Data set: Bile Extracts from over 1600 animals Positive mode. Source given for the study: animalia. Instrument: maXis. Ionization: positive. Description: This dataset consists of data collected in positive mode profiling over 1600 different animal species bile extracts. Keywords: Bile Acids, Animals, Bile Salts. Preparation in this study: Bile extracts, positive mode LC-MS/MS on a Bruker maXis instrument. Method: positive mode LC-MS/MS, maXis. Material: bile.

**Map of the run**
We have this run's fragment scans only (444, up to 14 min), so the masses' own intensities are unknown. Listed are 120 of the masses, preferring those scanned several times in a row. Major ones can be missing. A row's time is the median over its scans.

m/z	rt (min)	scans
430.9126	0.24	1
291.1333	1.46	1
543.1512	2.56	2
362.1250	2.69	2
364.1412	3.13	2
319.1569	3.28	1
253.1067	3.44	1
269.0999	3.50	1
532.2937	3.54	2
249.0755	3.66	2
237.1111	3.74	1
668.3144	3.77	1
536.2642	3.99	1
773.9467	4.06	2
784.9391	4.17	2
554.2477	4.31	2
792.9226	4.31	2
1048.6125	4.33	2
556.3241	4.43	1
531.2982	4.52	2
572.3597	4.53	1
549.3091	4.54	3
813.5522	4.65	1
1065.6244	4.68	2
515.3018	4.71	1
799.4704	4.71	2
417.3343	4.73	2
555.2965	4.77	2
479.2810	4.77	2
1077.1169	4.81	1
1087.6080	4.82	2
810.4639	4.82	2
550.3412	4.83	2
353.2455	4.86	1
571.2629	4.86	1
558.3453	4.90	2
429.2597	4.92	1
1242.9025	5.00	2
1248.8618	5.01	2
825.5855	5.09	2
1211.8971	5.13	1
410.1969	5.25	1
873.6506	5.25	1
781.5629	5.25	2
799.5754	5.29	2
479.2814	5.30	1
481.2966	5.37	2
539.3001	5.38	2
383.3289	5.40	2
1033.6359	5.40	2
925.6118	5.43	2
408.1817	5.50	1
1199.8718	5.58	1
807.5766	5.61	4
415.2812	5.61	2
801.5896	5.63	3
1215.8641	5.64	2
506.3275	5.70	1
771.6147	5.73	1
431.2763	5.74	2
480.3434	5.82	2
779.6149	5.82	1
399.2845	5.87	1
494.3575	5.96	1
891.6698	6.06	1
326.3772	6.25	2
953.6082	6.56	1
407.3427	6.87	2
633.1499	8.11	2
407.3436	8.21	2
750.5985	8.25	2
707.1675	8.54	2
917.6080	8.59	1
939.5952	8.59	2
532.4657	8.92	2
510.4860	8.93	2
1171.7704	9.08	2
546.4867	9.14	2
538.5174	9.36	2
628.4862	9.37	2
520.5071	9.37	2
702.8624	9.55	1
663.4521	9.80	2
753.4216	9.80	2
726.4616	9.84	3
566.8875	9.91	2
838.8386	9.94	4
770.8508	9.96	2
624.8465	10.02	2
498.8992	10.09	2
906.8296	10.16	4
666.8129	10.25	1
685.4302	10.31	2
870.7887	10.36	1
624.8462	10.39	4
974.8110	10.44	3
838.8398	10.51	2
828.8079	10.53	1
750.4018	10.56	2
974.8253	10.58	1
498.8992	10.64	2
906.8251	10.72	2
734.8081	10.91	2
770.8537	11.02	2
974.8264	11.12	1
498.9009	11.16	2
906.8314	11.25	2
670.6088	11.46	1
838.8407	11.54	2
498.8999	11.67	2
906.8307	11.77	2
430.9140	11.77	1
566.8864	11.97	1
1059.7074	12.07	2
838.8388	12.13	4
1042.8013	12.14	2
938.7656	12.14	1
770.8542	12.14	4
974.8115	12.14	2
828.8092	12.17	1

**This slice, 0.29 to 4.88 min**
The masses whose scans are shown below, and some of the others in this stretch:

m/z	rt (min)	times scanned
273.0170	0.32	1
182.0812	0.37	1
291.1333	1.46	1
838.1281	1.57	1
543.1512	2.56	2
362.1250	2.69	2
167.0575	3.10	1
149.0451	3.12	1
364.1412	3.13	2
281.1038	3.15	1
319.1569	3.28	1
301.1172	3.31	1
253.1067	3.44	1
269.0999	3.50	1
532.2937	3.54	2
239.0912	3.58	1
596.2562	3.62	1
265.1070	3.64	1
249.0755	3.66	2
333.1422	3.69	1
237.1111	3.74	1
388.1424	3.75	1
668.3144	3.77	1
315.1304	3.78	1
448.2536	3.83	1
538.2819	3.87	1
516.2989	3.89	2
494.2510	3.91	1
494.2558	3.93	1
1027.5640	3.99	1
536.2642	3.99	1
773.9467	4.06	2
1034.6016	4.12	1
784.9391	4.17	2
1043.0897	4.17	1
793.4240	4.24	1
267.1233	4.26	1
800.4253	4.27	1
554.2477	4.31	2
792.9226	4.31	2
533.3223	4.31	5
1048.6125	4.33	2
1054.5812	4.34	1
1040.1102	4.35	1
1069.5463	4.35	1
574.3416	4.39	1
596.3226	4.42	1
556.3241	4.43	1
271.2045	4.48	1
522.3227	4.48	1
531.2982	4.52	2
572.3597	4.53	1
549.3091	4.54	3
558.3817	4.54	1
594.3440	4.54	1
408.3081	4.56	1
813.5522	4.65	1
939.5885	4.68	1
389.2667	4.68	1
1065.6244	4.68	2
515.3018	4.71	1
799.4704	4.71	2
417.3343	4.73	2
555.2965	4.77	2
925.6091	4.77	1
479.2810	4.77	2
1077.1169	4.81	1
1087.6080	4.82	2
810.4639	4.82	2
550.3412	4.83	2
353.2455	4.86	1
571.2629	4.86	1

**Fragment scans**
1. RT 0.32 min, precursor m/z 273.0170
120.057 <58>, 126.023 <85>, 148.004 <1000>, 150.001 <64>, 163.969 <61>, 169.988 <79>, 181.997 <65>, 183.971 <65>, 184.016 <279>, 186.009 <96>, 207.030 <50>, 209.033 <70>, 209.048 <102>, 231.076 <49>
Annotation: Candidate ion formulas, none certain: C9H9N2O6S+ 0.50. The first would be C9H8N2O6S as [M+H]+.

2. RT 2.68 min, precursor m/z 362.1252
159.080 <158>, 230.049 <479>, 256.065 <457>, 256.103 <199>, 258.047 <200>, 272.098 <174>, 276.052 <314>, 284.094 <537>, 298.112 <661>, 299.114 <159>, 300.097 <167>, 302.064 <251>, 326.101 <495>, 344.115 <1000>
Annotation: Mass differences fit H2O to 344.115, CH2O2 + H2O to 298.112.

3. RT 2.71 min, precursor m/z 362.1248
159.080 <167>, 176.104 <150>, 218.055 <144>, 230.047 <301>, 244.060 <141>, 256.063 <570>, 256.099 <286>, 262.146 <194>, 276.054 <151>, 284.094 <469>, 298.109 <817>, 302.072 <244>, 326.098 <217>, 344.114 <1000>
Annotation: Mass differences fit H2O to 344.114, CH2O2 + H2O to 298.109. Candidate ion formulas, none certain: C17H21N3O4P+ 0.10.

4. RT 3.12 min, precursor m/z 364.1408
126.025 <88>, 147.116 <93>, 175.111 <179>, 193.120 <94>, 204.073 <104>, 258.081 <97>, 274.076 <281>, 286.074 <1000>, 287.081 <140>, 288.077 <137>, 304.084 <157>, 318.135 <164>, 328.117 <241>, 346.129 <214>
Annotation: Mass differences fit H2O to 346.129, CH2O2 to 318.135.

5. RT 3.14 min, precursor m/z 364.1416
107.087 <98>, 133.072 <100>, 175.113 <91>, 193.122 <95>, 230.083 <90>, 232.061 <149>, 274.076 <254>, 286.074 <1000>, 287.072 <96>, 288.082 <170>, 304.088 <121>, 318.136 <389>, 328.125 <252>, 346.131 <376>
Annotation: Mass differences fit H2O to 346.131, 2 H2O to 328.125, CH2O2 to 318.136. Low-mass fragments fit 107.087 C8H11+. Candidate ion formulas, none certain: C18H23ClN3O3+ 0.30.

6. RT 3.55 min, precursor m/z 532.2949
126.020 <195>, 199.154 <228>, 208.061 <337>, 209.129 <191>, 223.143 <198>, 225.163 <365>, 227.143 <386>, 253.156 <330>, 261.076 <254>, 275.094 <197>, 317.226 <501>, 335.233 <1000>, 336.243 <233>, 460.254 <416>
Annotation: Ion C26H46NO8S+, likely [M+H]+ of C26H45NO8S; structure open. (p = 0.93). Class: Steroids and steroid derivatives.
Structure candidates for C26H45NO8S [M+H]+, most likely first: CC(CCC(=O)NCCS(=O)(=O)O)C1CCC2(O)C3C(O)CC4CC(O)CC(O)C4(C)C3CCC12C: 4% | CC(CCC(=O)NCCS(=O)(=O)O)C1CCC2C3C(O)C(O)C4CC(O)CCC4(C)C3CC(O)C12C (in silico): 3% | CC(CCC(=O)NCCS(=O)(=O)O)C1CCC2C3C(O)CC4CC(O)CC(O)C4(C)C3CC(O)C12C (in silico): 3% | other: 90%

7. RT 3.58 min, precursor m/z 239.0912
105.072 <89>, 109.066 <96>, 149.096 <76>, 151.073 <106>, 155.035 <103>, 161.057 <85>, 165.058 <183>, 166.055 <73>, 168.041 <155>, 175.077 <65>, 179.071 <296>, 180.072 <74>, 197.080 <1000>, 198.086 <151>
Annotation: Fragments: 197.080 C10H13O4+, 179.071 C10H11O3+, 155.035 C7H7O4+. Ion C12H15O5+, likely [M+H]+ of C12H14O5; structure open. (p = 0.85)

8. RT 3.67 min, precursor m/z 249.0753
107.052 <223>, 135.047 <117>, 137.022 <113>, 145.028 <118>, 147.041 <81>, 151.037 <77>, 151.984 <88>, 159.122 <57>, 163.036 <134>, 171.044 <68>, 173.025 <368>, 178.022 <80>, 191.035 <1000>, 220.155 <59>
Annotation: Best ion formula, uncertain: C13H13O5+. (p = 0.63).
Structure candidates for C13H12O5 [M+H]+, most likely first: Chaetochromone D, CC(=O)CCc1coc2cc(O)c(O)cc2c1=O: 18% | CC1(C)OC(=O)C(=Cc2ccc(O)cc2)C(=O)O1: 3% | other: 79%

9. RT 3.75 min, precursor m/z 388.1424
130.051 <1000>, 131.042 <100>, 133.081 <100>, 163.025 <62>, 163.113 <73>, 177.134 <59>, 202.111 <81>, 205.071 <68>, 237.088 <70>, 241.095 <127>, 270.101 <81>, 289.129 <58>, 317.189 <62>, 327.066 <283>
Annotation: Not annotated.

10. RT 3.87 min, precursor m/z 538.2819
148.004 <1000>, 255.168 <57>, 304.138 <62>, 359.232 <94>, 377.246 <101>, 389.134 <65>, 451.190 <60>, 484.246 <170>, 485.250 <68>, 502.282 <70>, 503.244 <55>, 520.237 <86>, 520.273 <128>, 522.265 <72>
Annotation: Mass differences fit H2O to 520.273. [M+Na]+ of C26H45NO7S; probably Taurocholic acid, CC(CCC(=O)NCCS(=O)(=O)O)C1CCC2C3C(O)CC4CC(O)CCC4(C)C3CC(O)C12C or a near isomer. (p = 0.83). Class: Steroids and steroid derivatives.
Structure candidates for C26H45NO7S [M+Na]+, most likely first: Taurocholic acid, CC(CCC(=O)NCCS(=O)(=O)O)C1CCC2C3C(O)CC4CC(O)CCC4(C)C3CC(O)C12C: 20% | CC(CCC(=O)NCCS(=O)(=O)O)C1CCC2C3(O)CCC4CC(O)CCC4(C)C3CC(O)C12C: 9% | CC(CCC(=O)NCCS(=O)(=O)O)C1CCC2C3CC(O)C4CC(O)CCC4(C)C3CC(O)C12C: 6% | CC(CCC(=O)NCCS(=O)(=O)O)C1CCC2C3C(O)CC4CC(O)CCC4(C)C3C(O)CC12C: 6% | other: 59%

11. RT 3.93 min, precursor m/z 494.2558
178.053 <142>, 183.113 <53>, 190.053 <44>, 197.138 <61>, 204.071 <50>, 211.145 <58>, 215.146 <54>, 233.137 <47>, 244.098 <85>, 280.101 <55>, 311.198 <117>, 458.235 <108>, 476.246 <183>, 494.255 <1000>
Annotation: Mass differences fit H2O to 476.246, 2 H2O to 458.235. Ion formula C26H40NO6S+; adduct and structure open. (p = 0.92) Class: Steroids and steroid derivatives. This scan alone may not settle the call.

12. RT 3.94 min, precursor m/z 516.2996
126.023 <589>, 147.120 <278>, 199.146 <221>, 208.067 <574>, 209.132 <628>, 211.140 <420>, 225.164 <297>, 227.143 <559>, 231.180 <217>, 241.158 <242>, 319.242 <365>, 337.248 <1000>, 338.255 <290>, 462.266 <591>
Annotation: Comes out with scan 10, and together they fit one molecule, C26H45NO7S, as [M+Na]+ there and [M+H]+ here. So this ion is probably C26H46NO7S+.

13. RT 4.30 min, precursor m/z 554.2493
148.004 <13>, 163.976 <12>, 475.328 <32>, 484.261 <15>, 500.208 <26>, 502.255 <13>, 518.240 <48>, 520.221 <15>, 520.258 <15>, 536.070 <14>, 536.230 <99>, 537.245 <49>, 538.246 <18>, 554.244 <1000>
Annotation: Best ion formula, uncertain: C29H36N3O8+. This scan alone may not settle the call.

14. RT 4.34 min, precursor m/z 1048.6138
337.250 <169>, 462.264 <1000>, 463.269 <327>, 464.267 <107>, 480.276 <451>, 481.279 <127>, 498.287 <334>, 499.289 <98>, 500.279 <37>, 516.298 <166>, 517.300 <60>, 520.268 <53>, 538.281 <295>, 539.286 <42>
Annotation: Ion formula C52H94N3O14S2+; adduct and structure open. This ion alone may not settle the call. (p = 0.98)

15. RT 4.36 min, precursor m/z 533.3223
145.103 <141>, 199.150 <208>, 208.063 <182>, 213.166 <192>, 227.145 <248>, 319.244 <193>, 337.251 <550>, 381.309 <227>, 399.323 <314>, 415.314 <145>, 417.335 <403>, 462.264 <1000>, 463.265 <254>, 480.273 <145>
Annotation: Assigned ions: 462.264 C26H40NO4S+, 145.103 C11H13+. Tentative: Taurocholic acid (C26H45NO7S, [M+NH4]+), CC(CCC(=O)NCCS(=O)(=O)O)C1CCC2C3C(O)CC4CC(O)CCC4(C)C3CC(O)C12C, or a close isomer. Compound class: Lipids and lipid-like molecules / Steroids and steroid derivatives.

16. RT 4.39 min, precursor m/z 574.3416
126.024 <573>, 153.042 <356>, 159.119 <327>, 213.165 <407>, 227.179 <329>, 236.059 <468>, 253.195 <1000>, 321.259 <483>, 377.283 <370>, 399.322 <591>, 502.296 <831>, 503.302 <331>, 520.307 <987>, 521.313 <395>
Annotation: Level 2: C29H51NO8S | [M+H]+ | CC(CCC(O)C(C)C(=O)NCCS(=O)(=O)O)C1CCC2C3C(O)CC4CC(O)CCC4(C)C3CC(O)C12C Stereochemistry is not determined.

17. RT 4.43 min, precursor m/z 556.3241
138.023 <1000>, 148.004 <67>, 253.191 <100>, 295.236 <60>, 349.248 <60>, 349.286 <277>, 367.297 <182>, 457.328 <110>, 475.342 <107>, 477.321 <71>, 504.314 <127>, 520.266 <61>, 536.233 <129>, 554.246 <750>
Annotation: Best ion formula, uncertain: C29H50NO7S+. This scan alone may not settle the call. (p = 0.74)

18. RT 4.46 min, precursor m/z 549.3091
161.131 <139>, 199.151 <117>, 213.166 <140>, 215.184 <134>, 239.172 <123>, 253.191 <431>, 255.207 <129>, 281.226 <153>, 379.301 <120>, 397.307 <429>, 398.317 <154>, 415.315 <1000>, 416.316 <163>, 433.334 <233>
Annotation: Ion C27H49O9S+, likely [M+H]+ of C27H48O9S; structure open. Much of the strong signal is not assigned to this ion.

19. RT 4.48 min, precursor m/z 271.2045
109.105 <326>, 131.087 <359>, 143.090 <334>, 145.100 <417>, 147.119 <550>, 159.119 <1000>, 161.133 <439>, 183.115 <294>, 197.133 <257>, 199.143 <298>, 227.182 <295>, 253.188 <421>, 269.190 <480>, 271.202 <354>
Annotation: Fragments: 161.133 C12H17+, 159.119 C12H15+, 147.119 C11H15+, 145.100 C11H13+. Ion formula C19H27O+; adduct and structure open. (p = 0.93)

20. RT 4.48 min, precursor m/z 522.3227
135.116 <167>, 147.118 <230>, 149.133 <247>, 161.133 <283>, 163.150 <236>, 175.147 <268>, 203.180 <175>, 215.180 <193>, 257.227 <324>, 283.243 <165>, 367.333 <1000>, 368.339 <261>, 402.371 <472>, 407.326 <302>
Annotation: Ion C29H48NO5S+, likely [M+H-2H2O]+ of C29H51NO7S; structure open. (p = 0.74) Class: Steroids and steroid derivatives. This scan alone may not settle the call.

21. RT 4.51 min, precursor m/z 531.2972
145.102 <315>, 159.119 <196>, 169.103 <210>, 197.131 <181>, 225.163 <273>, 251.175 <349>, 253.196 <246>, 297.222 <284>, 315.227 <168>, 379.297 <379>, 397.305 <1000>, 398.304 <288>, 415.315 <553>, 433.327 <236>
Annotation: Ion formula C27H47O8S+; adduct and structure open. (p = 0.97) Class: Steroids and steroid derivatives.

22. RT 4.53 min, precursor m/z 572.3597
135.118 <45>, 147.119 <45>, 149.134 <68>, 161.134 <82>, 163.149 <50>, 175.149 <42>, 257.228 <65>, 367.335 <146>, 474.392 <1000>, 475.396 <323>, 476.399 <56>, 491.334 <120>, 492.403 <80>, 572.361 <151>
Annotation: Low-mass fragments fit 163.149 C12H19+, 149.134 C11H17+.

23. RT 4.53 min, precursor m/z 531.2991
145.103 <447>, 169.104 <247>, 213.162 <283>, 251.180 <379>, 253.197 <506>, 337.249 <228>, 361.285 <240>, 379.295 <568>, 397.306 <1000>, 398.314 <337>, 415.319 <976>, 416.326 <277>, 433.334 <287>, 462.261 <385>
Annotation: Best ion formula, uncertain: C27H47O8S+. (p = 0.90) Class: Steroids and steroid derivatives.

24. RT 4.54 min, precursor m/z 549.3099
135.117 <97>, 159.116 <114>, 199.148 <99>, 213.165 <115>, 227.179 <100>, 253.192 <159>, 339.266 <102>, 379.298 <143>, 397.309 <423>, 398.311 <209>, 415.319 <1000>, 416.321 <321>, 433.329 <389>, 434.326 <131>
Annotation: Ion formula C27H49O9S+; adduct and structure open. This scan alone may not settle the call. Much of the strong signal is not assigned to this ion.

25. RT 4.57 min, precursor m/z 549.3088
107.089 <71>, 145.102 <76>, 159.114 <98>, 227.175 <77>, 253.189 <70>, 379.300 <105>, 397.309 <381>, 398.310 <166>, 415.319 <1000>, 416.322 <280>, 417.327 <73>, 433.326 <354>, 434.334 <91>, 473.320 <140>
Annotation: Ion formula C27H49O9S+; adduct and structure open. This scan alone may not settle the call. Much of the strong signal is not assigned to this ion.

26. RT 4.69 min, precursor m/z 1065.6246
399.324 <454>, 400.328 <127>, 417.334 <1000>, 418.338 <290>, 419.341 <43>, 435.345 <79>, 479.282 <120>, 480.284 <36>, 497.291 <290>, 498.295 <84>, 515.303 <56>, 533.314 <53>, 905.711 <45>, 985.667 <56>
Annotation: Ion formula C54H97O16S2+; adduct and structure open. (p = 1.00). Class: Steroids and steroid derivatives.
Structure candidates for C27H48O8S [2M+H]+, most likely first: 5b-Cyprinol sulfate, CC(CCCC(CO)COS(=O)(=O)O)C1CCC2C3C(O)CC4CC(O)CCC4(C)C3CC(O)C12C: 24% | CC(CCCC(CO)COS(=O)(=O)O)C1CCC2C3C(O)CC4CC(O)CCC4(C)C3C(O)CC12C: 7% | CC(CCCC(C)(O)COS(=O)(=O)O)C1CCC2C3C(O)CC4CC(O)CCC4(C)C3CC(O)C12C: 3% | other: 66%

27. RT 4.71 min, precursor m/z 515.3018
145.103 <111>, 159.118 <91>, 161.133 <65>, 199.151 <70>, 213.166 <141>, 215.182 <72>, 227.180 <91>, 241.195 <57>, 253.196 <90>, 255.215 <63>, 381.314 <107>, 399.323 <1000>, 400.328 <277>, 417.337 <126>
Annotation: Ion formula C27H47O7S+; adduct and structure open. Much of the strong signal is not assigned to this ion.

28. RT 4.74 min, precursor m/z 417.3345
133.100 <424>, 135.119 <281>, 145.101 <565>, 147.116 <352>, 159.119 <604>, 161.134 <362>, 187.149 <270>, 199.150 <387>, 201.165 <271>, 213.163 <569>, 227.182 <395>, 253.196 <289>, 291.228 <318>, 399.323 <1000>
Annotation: Ion formula C27H45O3+; adduct and structure open. (p = 1.00) Class: Steroids and steroid derivatives.

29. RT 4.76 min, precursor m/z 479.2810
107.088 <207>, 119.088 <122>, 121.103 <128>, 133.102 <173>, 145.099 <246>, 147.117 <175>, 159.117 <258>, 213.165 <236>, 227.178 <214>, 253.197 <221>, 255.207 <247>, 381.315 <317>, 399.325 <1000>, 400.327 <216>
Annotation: Fragments: 399.325 C27H43O2+, 381.315 C27H41O+, 159.117 C12H15+. Ion C27H43O5S+, likely [M+H-2H2O]+ of C27H46O7S; structure open. (p = 0.80) Class: Steroids and steroid derivatives.

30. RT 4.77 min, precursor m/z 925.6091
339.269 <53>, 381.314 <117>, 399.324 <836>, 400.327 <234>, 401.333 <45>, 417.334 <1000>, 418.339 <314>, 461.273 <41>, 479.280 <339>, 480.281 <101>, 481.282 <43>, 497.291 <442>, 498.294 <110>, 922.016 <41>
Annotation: A weak lead: PI O-42:6, C51H89O12P, [M+H]+. (p = 0.56)

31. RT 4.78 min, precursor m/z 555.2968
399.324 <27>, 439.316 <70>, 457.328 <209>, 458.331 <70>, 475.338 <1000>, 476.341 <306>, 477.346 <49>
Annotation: Ion formula C27H48NaO8S+; adduct and structure open. (p = 1.00) Class: Steroids and steroid derivatives.

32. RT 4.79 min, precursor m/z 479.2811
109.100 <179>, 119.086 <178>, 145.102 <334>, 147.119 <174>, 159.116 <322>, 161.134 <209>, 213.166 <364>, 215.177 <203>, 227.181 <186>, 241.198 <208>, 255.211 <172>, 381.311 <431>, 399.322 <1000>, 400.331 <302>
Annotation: Ion C27H43O5S+, likely [M+H-2H2O]+ of C27H46O7S; structure open. (p = 0.80) Class: Steroids and steroid derivatives.

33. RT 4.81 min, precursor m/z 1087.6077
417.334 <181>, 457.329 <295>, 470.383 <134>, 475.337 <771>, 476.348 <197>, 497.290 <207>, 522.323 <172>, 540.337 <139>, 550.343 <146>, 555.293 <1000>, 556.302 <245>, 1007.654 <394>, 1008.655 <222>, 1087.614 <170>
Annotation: Ion formula C54H96NaO16S2+; adduct and structure open. (p = 0.97) Class: Steroids and steroid derivatives.

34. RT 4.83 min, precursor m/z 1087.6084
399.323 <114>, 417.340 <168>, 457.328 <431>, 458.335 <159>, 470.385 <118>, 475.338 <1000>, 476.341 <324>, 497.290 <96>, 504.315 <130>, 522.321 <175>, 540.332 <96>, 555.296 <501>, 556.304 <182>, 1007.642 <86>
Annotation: Ion formula C54H96NaO16S2+; adduct and structure open. (p = 1.00) Class: Steroids and steroid derivatives.

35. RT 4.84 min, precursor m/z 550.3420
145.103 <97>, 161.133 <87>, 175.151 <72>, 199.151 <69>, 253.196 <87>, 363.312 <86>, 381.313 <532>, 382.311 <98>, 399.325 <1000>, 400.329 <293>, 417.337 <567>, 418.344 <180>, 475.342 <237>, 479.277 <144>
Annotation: Ion formula C27H52NO8S+; adduct and structure open.

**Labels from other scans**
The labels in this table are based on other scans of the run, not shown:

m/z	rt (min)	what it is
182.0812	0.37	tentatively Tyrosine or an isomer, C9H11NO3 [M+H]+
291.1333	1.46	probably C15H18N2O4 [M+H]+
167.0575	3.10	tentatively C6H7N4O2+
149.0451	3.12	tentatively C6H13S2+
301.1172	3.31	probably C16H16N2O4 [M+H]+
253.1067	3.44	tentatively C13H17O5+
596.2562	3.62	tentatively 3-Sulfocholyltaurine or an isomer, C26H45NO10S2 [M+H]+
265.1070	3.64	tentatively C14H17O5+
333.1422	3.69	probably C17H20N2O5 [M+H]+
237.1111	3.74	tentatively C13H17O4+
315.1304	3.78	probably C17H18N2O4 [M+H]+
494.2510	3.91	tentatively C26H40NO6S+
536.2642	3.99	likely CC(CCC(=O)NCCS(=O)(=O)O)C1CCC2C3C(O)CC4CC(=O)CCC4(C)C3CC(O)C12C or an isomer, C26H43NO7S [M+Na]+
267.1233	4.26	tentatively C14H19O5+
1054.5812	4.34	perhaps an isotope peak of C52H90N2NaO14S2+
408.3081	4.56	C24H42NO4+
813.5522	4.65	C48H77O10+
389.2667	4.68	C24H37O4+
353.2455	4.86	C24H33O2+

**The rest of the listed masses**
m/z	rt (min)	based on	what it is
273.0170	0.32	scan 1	unknown
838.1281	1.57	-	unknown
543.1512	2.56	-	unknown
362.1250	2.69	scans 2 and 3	unknown
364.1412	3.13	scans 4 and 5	unknown
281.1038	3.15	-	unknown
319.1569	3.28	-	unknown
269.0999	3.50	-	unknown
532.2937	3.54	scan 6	probably C26H45NO8S [M+H]+
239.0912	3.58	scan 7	probably C12H14O5 [M+H]+
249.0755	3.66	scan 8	tentatively C13H13O5+
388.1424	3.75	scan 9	unknown
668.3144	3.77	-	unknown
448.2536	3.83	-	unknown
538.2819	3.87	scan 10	likely Taurocholic acid or an isomer, C26H45NO7S [M+Na]+
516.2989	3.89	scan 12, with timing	probably [M+H]+ of the molecule that gives 538.2819 (likely Taurocholic acid or an isomer)
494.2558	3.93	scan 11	probably C26H40NO6S+
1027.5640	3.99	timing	probably [2M+H]+ of the molecule that gives 536.2642 (C26H43NO7S)
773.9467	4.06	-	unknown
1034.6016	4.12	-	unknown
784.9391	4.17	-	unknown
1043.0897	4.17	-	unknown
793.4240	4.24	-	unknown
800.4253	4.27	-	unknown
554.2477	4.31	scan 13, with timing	tentatively C29H36N3O8+, though it may just be [M+K]+ of the molecule that gives 533.3223 (tentatively Taurocholic acid or an isomer)
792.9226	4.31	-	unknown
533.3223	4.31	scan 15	tentatively Taurocholic acid or an isomer, C26H45NO7S [M+NH4]+
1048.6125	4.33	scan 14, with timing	probably [2M+NH4]+ of the molecule that gives 533.3223 (tentatively Taurocholic acid or an isomer)
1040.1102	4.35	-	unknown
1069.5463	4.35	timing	probably [2M+K]+ of the molecule that gives 533.3223 (tentatively Taurocholic acid or an isomer)
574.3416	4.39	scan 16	putatively CC(CCC(O)C(C)C(=O)NCCS(=O)(=O)O)C1CCC2C3C(O)CC4CC(O)CCC4(C)C3CC(O)C12C, C29H51NO8S [M+H]+
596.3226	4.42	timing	probably [M+Na]+ of the molecule that gives 574.3416 (C29H51NO8S)
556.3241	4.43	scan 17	tentatively C29H50NO7S+
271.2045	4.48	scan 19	C19H27O+
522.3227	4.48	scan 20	probably C29H51NO7S [M+H-2H2O]+
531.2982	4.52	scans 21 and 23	C27H47O8S+
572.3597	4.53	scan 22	unknown
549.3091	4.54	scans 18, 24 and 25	probably C27H48O9S [M+H]+ (the spectrum may be mixed)
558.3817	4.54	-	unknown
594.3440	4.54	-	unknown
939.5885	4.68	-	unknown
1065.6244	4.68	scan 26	C54H97O16S2+
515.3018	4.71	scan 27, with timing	probably [M+H]+ of the molecule that gives 479.2810 (C27H46O7S)
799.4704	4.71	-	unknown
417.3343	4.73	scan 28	C27H45O3+
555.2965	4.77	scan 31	C27H48NaO8S+
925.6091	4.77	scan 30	tentatively PI O-42:6, C51H89O12P [M+H]+
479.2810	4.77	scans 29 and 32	probably C27H46O7S [M+H-2H2O]+
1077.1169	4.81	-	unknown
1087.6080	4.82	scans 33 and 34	C54H96NaO16S2+
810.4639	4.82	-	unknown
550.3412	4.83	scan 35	probably C27H52NO8S+
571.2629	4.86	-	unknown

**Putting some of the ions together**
- At 3.87 min, 2 masses probably come from one molecule, likely Taurocholic acid or an isomer (C26H45NO7S): 538.2819 [M+Na]+ and 516.2989 [M+H]+.
- At 3.99 min, 2 masses probably come from one molecule, likely CC(CCC(=O)NCCS(=O)(=O)O)C1CCC2C3C(O)CC4CC(=O)CCC4(C)C3CC(O)C12C or an isomer (C26H43NO7S): 536.2642 [M+Na]+ and 1027.5640 [2M+H]+.
- At 4.31 min, 3 masses probably come from one molecule, tentatively Taurocholic acid or an isomer (C26H45NO7S): 533.3223 [M+NH4]+, 1048.6125 [2M+NH4]+ and 1069.5463 [2M+K]+.
- At 4.39 min, 2 masses probably come from one molecule, putatively CC(CCC(O)C(C)C(=O)NCCS(=O)(=O)O)C1CCC2C3C(O)CC4CC(O)CCC4(C)C3CC(O)C12C (C29H51NO8S): 574.3416 [M+H]+ and 596.3226 [M+Na]+.
- At 4.77 min, 2 masses probably come from one molecule, C27H46O7S: 479.2810 [M+H-2H2O]+ and 515.3018 [M+H]+.